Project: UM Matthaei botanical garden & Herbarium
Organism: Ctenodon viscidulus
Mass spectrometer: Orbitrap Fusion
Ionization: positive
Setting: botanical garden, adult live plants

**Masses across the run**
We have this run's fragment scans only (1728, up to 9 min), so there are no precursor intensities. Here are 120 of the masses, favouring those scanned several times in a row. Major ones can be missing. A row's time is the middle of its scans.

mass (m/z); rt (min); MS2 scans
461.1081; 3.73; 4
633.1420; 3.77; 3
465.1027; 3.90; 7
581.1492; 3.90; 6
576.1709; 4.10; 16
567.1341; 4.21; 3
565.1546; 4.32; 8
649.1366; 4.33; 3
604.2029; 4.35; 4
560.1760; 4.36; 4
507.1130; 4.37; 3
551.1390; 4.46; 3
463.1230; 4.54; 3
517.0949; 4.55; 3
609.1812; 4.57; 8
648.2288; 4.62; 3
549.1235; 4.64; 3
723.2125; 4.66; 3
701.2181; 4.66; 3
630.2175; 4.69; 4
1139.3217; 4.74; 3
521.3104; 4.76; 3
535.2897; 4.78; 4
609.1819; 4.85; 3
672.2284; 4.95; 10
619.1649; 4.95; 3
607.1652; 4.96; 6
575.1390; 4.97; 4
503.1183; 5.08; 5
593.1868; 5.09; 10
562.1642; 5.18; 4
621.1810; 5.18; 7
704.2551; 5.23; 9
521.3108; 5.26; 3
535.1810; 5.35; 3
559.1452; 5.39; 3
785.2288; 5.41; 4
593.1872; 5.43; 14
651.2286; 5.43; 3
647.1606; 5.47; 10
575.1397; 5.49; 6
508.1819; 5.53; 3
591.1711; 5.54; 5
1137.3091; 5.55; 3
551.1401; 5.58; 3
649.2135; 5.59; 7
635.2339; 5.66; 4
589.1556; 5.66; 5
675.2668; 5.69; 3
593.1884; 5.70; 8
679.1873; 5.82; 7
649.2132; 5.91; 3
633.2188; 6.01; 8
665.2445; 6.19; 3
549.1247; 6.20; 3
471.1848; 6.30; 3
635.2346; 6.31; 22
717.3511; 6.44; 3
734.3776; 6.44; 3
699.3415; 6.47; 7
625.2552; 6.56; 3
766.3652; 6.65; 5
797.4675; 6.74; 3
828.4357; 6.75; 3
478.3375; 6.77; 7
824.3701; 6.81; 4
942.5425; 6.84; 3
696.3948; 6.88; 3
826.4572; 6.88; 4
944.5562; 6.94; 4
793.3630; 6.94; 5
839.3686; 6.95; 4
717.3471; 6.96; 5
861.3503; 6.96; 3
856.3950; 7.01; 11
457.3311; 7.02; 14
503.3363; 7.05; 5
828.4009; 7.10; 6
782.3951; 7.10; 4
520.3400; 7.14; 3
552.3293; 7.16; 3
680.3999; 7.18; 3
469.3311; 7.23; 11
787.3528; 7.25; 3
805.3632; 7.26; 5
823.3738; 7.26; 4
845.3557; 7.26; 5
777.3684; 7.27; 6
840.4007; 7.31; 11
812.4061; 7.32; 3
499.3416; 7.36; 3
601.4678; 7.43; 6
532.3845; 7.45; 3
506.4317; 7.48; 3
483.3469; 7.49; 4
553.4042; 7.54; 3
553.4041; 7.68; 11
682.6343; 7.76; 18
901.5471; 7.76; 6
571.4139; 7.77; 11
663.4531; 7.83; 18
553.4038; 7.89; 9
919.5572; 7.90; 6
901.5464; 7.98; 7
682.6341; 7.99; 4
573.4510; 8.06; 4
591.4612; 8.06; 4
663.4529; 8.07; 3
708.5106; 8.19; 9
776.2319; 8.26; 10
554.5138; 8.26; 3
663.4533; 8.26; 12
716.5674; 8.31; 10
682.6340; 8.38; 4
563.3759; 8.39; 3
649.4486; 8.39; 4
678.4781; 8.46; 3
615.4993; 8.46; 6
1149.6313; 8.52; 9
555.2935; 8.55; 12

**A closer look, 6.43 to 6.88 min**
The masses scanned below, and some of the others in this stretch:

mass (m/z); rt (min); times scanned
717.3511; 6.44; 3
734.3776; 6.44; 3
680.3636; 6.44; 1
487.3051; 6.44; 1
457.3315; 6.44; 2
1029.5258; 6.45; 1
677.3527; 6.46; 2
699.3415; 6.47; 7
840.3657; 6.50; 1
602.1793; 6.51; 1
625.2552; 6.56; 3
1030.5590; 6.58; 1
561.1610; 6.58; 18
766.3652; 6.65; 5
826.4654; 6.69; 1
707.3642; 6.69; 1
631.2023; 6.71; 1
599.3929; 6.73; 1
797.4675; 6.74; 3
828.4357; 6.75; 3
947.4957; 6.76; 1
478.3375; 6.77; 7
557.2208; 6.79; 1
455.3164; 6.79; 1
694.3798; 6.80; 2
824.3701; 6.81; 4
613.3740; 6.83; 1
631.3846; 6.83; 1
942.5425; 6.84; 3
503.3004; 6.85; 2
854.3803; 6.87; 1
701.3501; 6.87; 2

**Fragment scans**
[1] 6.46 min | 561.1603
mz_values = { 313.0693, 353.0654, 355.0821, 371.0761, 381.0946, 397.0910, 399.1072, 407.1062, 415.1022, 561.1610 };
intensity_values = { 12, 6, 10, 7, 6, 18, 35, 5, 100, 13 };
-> Likely Apimaysin, CC1OC(c2c(O)cc3oc(-c4ccc(O)cc4)cc(=O)c3c2O)C(OC2OC(C)C(O)C(O)C2O)C(O)C1=O or a close isomer (C27H28O13, [M+H]+). Class: Flavonoids.
Ranked candidates for C27H28O13 [M+H]+: Apimaysin, CC1OC(c2c(O)cc3oc(-c4ccc(O)cc4)cc(=O)c3c2O)C(OC2OC(C)C(O)C(O)C2O)C(O)C1=O 0.42 | CC1OC(c2c(O)cc(O)c3c(=O)cc(-c4ccc(O)cc4)oc23)C(OC2OC(C)C(O)C(O)C2O)C(=O)C1O 0.29 | not listed 0.29
Assigned peaks: 561.1610: C27H29O13+ precursor | 415.1022: C21H19O9+ | 399.1072: C21H19O8+ | 397.0910: C21H17O8+ | 371.0761: C19H15O8+ | 355.0821: C19H15O7+ | 353.0654: C19H13O7+ | 313.0693: C17H13O6+

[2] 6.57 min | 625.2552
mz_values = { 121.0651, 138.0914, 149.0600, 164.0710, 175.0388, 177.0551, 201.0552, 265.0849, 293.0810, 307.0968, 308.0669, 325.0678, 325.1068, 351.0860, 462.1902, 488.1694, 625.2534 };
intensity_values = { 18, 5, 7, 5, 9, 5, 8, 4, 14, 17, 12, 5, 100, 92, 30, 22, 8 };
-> Likely Grossamide or its isomer, COc1cc(C2Oc3c(OC)cc(C=CC(=O)NCCc4ccc(O)cc4)cc3C2C(=O)NCCc2ccc(O)cc2)ccc1O or a close isomer (C36H36N2O8, [M+H]+). Class: 2-arylbenzofuran flavonoids.
Ranked candidates for C36H36N2O8 [M+H]+: Grossamide or its isomer, COc1cc(C2Oc3c(OC)cc(C=CC(=O)NCCc4ccc(O)cc4)cc3C2C(=O)NCCc2ccc(O)cc2)ccc1O 0.37 | COc1cc(C=C(C(=O)NCCc2ccc(O)cc2)C(=Cc2ccc(O)c(OC)c2)C(=O)NCCc2ccc(O)cc2)ccc1O 0.05 | COc1cc(O)cc(C2Oc3c(OC)cc(C=CC(=O)NCCc4ccc(O)cc4)cc3C2C(=O)NCCc2ccc(O)cc2)c1 0.03 | not listed 0.55
Assigned peaks: 625.2534: C36H37N2O8+ precursor | 488.1694: C28H26NO7+ | 462.1902: C27H28NO6+ | 351.0860: C20H15O6+ | 325.1068: C19H17O5+ | 325.0678: C13H13N2O8+ | 308.0669: C18H12O5+• | 307.0968: C19H15O4+ | 293.0810: C18H13O4+ | 265.0849: C17H13O3+ | 201.0552: C12H9O3+ | 177.0551: C10H9O3+ | 175.0388: C10H7O3+ | 164.0710: C9H10NO2+ | 149.0600: C9H9O2+ | 138.0914: C8H12NO+ | 121.0651: C8H9O+

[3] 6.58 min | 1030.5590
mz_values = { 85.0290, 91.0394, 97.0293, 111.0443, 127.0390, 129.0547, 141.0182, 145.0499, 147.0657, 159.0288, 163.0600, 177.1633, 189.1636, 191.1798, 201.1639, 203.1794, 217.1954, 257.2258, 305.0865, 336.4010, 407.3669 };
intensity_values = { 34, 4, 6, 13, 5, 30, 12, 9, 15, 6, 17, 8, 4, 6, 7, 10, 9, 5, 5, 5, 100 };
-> Ion C51H84NO20+, likely [M+NH4]+ of C51H80O20; structure open. Class: Prenol lipids.
Assigned peaks: 407.3669: C30H47+ | 305.0865: C12H17O9+ | 257.2258: C19H29+ | 217.1954: C16H25+ | 203.1794: C15H23+ | 201.1639: C15H21+ | 191.1798: C14H23+ | 189.1636: C14H21+ | 177.1633: C13H21+ | 163.0600: C6H11O5+ | 159.0288: C6H7O5+ | 147.0657: C6H11O4+ | 145.0499: C6H9O4+ | 141.0182: C6H5O4+ | 129.0547: C6H9O3+ | 127.0390: C6H7O3+ | 111.0443: C6H7O2+ | 97.0293: C5H5O2+ | 91.0394: C3H7O3+ | 85.0290: C4H5O2+

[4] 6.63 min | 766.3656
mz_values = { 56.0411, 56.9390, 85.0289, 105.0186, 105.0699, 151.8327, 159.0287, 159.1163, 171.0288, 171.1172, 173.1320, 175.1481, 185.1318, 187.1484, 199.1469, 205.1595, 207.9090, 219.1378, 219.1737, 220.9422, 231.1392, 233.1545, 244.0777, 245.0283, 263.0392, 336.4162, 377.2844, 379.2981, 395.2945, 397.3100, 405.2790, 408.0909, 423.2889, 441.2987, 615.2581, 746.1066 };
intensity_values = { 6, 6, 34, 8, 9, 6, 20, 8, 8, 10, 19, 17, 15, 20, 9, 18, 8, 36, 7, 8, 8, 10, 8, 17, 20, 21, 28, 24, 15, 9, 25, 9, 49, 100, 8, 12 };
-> By mass alone: 173.1320 C13H17+, 171.1172 C13H15+, 159.1163 C12H15+, 105.0699 C8H9+, 105.0186 C3H5O4+, 85.0289 C4H5O2+.

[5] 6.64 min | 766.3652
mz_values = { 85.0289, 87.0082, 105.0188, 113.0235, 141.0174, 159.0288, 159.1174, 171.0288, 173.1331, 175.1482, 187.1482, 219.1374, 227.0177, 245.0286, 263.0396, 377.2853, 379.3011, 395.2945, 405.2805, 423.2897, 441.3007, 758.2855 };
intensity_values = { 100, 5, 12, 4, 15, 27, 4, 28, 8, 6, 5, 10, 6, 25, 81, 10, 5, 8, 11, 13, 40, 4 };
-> By mass alone: 173.1331 C13H17+, 105.0188 C3H5O4+, 85.0289 C4H5O2+.

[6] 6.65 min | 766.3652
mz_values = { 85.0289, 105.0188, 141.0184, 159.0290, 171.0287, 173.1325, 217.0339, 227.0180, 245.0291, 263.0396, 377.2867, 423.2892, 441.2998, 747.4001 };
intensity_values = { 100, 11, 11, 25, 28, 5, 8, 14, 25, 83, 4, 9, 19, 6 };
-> By mass alone: 105.0188 C3H5O4+, 85.0289 C4H5O2+.

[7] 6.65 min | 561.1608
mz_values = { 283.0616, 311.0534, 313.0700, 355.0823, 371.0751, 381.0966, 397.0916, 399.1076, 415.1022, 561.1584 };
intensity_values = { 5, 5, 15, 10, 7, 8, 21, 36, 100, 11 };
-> Likely Apimaysin, CC1OC(c2c(O)cc3oc(-c4ccc(O)cc4)cc(=O)c3c2O)C(OC2OC(C)C(O)C(O)C2O)C(O)C1=O or a close isomer (C27H28O13, [M+H]+). Class: Flavonoids.
Ranked candidates for C27H28O13 [M+H]+: Apimaysin, CC1OC(c2c(O)cc3oc(-c4ccc(O)cc4)cc(=O)c3c2O)C(OC2OC(C)C(O)C(O)C2O)C(O)C1=O 0.43 | CC1OC(c2c(O)cc(O)c3c(=O)cc(-c4ccc(O)cc4)oc23)C(OC2OC(C)C(O)C(O)C2O)C(=O)C1O 0.29 | not listed 0.28
Assigned peaks: 561.1584: C27H29O13+ precursor | 415.1022: C21H19O9+ | 399.1076: C21H19O8+ | 397.0916: C21H17O8+ | 381.0966: C21H17O7+ | 371.0751: C19H15O8+ | 355.0823: C19H15O7+ | 313.0700: C17H13O6+ | 283.0616: C16H11O5+

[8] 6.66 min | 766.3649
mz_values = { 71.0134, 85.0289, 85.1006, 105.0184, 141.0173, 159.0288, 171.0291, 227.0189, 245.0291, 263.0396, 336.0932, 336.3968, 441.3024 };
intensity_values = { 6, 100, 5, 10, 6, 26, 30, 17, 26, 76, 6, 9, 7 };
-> By mass alone: 105.0184 C3H5O4+, 85.0289 C4H5O2+, 71.0134 C3H3O2+.

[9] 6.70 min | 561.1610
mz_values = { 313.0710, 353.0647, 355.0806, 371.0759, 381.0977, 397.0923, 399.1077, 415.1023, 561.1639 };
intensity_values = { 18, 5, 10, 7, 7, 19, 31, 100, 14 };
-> [M+H]+ of C27H28O13; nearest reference CC1OC(c2c(O)cc3oc(-c4ccc(O)cc4)cc(=O)c3c2O)C(OC2OC(C)C(O)C(O)C2O)C(O)C1=O, or a close isomer. (Phenylpropanoids and polyketides / Flavonoids).
Assigned peaks: 561.1639: C27H29O13+ precursor | 415.1023: C21H19O9+ | 397.0923: C21H17O8+ | 371.0759: C19H15O8+ | 353.0647: C19H13O7+ | 313.0710: C17H13O6+

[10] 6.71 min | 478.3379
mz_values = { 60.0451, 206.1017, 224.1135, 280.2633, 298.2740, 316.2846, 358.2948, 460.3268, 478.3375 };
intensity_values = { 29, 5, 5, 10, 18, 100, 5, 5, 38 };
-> The ion is C24H48NO8+. Class: Sphingolipids.
Assigned peaks: 478.3375: C24H48NO8+ precursor | 460.3268: C24H46NO7+ (loss of H2O) | 358.2948: C20H40NO4+ | 316.2846: C18H38NO3+ | 298.2740: C18H36NO2+ | 280.2633: C18H34NO+ | 224.1135: C8H18NO6+ | 206.1017: C8H16NO5+ | 60.0451: C2H6NO+

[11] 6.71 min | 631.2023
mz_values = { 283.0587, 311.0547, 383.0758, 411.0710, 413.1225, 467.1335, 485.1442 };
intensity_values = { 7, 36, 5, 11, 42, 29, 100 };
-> Best ion formula, uncertain: C31H35O14+.
Assigned peaks: 485.1442: C25H25O10+ | 467.1335: C25H23O9+ | 413.1225: C22H21O8+ | 411.0710: C21H15O9+ | 383.0758: C20H15O8+ | 311.0547: C17H11O6+

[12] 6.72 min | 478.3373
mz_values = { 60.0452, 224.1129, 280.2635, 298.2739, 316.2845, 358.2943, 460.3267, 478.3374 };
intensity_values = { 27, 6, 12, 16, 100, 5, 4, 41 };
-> The ion is C24H48NO8+. Class: Sphingolipids.
Assigned peaks: 478.3374: C24H48NO8+ precursor | 460.3267: C24H46NO7+ (loss of H2O) | 358.2943: C20H40NO4+ | 316.2845: C18H38NO3+ | 298.2739: C18H36NO2+ | 280.2635: C18H34NO+ | 224.1129: C8H18NO6+ | 60.0452: C2H6NO+

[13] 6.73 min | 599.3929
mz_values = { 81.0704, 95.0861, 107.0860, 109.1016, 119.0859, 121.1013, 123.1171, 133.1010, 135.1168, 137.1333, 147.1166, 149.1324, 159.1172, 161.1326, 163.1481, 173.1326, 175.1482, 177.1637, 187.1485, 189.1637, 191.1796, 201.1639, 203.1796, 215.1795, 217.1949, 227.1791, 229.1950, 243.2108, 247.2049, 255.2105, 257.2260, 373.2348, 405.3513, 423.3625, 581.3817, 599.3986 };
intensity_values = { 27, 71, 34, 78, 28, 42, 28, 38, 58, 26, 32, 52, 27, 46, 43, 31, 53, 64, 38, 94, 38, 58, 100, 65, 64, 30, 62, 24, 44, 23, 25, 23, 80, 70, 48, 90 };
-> The ion is C36H55O7+.
Assigned peaks: 599.3986: C36H55O7+ precursor | 581.3817: C36H53O6+ (loss of H2O) | 423.3625: C30H47O+ | 405.3513: C30H45+ | 257.2260: C19H29+ | 255.2105: C19H27+ | 247.2049: C17H27O+ | 243.2108: C18H27+ | 229.1950: C17H25+ | 227.1791: C17H23+ | 217.1949: C16H25+ | 215.1795: C16H23+ | 203.1796: C15H23+ | 201.1639: C15H21+ | 191.1796: C14H23+ | 189.1637: C14H21+ | 187.1485: C14H19+ | 177.1637: C13H21+ | 175.1482: C13H19+ | 173.1326: C13H17+ | 163.1481: C12H19+ | 161.1326: C12H17+ | 159.1172: C12H15+ | 149.1324: C11H17+ | 147.1166: C11H15+ | 137.1333: C10H17+ | 135.1168: C10H15+ | 133.1010: C10H13+ | 123.1171: C9H15+ | 121.1013: C9H13+ | 119.0859: C9H11+ | 109.1016: C8H13+ | 107.0860: C8H11+ | 95.0861: C7H11+ | 81.0704: C6H9+

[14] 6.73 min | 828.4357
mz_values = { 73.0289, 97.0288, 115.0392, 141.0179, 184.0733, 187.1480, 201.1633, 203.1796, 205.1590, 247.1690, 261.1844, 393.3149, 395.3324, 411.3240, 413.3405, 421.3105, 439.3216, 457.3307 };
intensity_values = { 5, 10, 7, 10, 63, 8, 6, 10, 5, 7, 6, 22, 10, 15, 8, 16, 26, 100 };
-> By mass alone: 115.0392 C5H7O3+, 97.0288 C5H5O2+, 73.0289 C3H5O2+.

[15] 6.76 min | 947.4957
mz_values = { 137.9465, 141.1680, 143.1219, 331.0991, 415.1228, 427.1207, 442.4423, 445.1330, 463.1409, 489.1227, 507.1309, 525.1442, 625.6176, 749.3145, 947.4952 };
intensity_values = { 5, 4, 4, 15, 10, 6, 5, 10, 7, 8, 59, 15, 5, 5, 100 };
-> Ion C48H76NaO17+, likely [M+Na]+ of C48H76O17; structure open. Class: Organooxygen compounds.
Ranked candidates for C48H76O17 [M+Na]+: CC1OC(OC2C(OC3C(OC4CCC5(C)C(CCC6(C)C5CC=C5C7CC(C)(C)CC(=O)C7(C)CCC56C)C4(C)C)OC(C(=O)O)C(O)C3O)OC(CO)C(O)C2O)C(O)C(O)C1O 0.47 | not listed 0.53
Assigned peaks: 947.4952: C48H76NaO17+ precursor | 427.1207: C17H24NaO11+ | 331.0991: C12H20NaO9+

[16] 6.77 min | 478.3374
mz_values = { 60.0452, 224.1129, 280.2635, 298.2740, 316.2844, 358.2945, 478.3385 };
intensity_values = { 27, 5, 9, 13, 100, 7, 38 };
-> The ion is C24H48NO8+. Class: Sphingolipids.
Assigned peaks: 478.3385: C24H48NO8+ precursor | 358.2945: C20H40NO4+ | 316.2844: C18H38NO3+ | 298.2740: C18H36NO2+ | 280.2635: C18H34NO+ | 224.1129: C8H18NO6+ | 60.0452: C2H6NO+

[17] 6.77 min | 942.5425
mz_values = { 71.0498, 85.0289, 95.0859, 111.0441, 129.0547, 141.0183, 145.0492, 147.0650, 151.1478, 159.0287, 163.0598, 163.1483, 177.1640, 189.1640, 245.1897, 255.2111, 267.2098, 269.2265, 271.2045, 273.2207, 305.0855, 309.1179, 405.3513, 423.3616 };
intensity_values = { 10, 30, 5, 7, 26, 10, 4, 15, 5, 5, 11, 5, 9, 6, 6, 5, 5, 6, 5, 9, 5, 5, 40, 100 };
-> Elutes with scan 15, and the two masses fit one molecule, C48H76O17, as [M+Na]+ there and [M+NH4]+ here. [M+NH4]+ of C48H76O17; a weak lead is CC1OC(OC2C(OC3C(OC4CCC5(C)C(CCC6(C)C5CC=C5C7CC(C)(C)CC(=O)C7(C)CCC56C)C4(C)C)OC(C(=O)O)C(O)C3O)OC(CO)C(O)C2O)C(O)C(O)C1O or something close to it. Class: Organooxygen compounds.
Ranked candidates for C48H76O17 [M+NH4]+: CC1OC(OC2C(OC3C(OC4CCC5(C)C(CCC6(C)C5CC=C5C7CC(C)(C)CC(=O)C7(C)CCC56C)C4(C)C)OC(C(=O)O)C(O)C3O)OC(CO)C(O)C2O)C(O)C(O)C1O 0.35 | not listed 0.65
Assigned peaks: 423.3616: C30H47O+ | 405.3513: C30H45+ | 309.1179: C12H21O9+ | 305.0855: C12H17O9+ | 273.2207: C19H29O+ | 269.2265: C20H29+ | 267.2098: C20H27+ | 255.2111: C19H27+ | 245.1897: C17H25O+ | 189.1640: C14H21+ | 177.1640: C13H21+ | 163.1483: C12H19+ | 163.0598: C6H11O5+ | 159.0287: C6H7O5+ | 151.1478: C11H19+ | 147.0650: C6H11O4+ | 145.0492: C6H9O4+ | 141.0183: C6H5O4+ | 129.0547: C6H9O3+ | 111.0441: C6H7O2+ | 95.0859: C7H11+ | 85.0289: C4H5O2+ | 71.0498: C4H7O+

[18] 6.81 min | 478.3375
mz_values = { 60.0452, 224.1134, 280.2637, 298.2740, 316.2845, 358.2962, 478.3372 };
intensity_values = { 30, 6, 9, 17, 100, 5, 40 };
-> The ion is C24H48NO8+. Class: Sphingolipids.
Assigned peaks: 478.3372: C24H48NO8+ precursor | 358.2962: C20H40NO4+ | 316.2845: C18H38NO3+ | 298.2740: C18H36NO2+ | 280.2637: C18H34NO+ | 224.1134: C8H18NO6+ | 60.0452: C2H6NO+

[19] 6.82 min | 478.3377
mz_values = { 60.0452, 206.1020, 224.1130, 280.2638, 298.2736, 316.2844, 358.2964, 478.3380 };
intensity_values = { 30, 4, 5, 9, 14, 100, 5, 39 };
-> The ion is C24H48NO8+. Class: Sphingolipids.
Assigned peaks: 478.3380: C24H48NO8+ precursor | 358.2964: C20H40NO4+ | 316.2844: C18H38NO3+ | 298.2736: C18H36NO2+ | 280.2638: C18H34NO+ | 224.1130: C8H18NO6+ | 206.1020: C8H16NO5+ | 60.0452: C2H6NO+

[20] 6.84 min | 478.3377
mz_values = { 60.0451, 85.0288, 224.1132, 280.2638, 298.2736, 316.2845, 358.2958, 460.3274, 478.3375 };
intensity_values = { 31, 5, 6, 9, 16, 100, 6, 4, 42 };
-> The ion is C24H48NO8+. Class: Sphingolipids.
Assigned peaks: 478.3375: C24H48NO8+ precursor | 460.3274: C24H46NO7+ (loss of H2O) | 358.2958: C20H40NO4+ | 316.2845: C18H38NO3+ | 298.2736: C18H36NO2+ | 280.2638: C18H34NO+ | 224.1132: C8H18NO6+ | 85.0288: C4H5O2+ | 60.0451: C2H6NO+

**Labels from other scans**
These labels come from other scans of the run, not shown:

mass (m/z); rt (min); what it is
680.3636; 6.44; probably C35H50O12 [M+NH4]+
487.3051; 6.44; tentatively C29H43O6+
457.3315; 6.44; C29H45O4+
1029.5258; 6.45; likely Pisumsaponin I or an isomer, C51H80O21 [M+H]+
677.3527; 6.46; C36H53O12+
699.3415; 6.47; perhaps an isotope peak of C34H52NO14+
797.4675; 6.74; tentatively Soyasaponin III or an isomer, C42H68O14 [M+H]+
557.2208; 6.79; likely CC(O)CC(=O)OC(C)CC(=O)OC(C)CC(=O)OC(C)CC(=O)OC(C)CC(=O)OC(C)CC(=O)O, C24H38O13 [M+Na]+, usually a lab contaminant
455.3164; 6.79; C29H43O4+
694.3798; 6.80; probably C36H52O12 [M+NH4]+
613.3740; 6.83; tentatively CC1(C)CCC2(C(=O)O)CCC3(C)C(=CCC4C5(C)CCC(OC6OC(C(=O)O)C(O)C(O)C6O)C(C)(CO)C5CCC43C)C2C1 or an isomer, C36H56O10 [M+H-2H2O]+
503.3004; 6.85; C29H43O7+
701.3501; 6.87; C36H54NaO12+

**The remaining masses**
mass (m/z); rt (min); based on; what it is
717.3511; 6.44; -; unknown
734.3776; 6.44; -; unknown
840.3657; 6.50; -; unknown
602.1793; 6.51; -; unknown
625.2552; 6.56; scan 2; likely Grossamide or its isomer, C36H36N2O8 [M+H]+
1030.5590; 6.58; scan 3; probably C51H80O20 [M+NH4]+
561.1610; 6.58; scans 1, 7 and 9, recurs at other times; likely Apimaysin or an isomer, C27H28O13 [M+H]+ (perhaps background, or a peak's tail)
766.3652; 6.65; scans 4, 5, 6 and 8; unknown
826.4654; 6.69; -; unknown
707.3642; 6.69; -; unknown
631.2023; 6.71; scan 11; tentatively C31H35O14+
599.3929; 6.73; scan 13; C36H55O7+
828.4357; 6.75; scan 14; unknown
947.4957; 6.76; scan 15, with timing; probably [M+Na]+ of the molecule that gives 942.5425 (C48H76O17)
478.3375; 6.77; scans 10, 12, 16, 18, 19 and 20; C24H48NO8+
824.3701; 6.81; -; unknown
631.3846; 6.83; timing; probably [M+H-H2O]+ of the molecule that gives 613.3740 (C36H56O10)
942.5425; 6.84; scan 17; tentatively CC1OC(OC2C(OC3C(OC4CCC5(C)C(CCC6(C)C5CC=C5C7CC(C)(C)CC(=O)C7(C)CCC56C)C4(C)C)OC(C(=O)O)C(O)C3O)OC(CO)C(O)C2O)C(O)C(O)C1O or an isomer, C48H76O17 [M+NH4]+
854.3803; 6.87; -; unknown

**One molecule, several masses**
- At 6.83 min, 2 masses probably come from one molecule, tentatively CC1(C)CCC2(C(=O)O)CCC3(C)C(=CCC4C5(C)CCC(OC6OC(C(=O)O)C(O)C(O)C6O)C(C)(CO)C5CCC43C)C2C1 or an isomer (C36H56O10): 613.3740 [M+H-2H2O]+ and 631.3846 [M+H-H2O]+.
- At 6.84 min, 2 masses probably come from one molecule, tentatively CC1OC(OC2C(OC3C(OC4CCC5(C)C(CCC6(C)C5CC=C5C7CC(C)(C)CC(=O)C7(C)CCC56C)C4(C)C)OC(C(=O)O)C(O)C3O)OC(CO)C(O)C2O)C(O)C(O)C1O or an isomer (C48H76O17): 942.5425 [M+NH4]+ and 947.4957 [M+Na]+.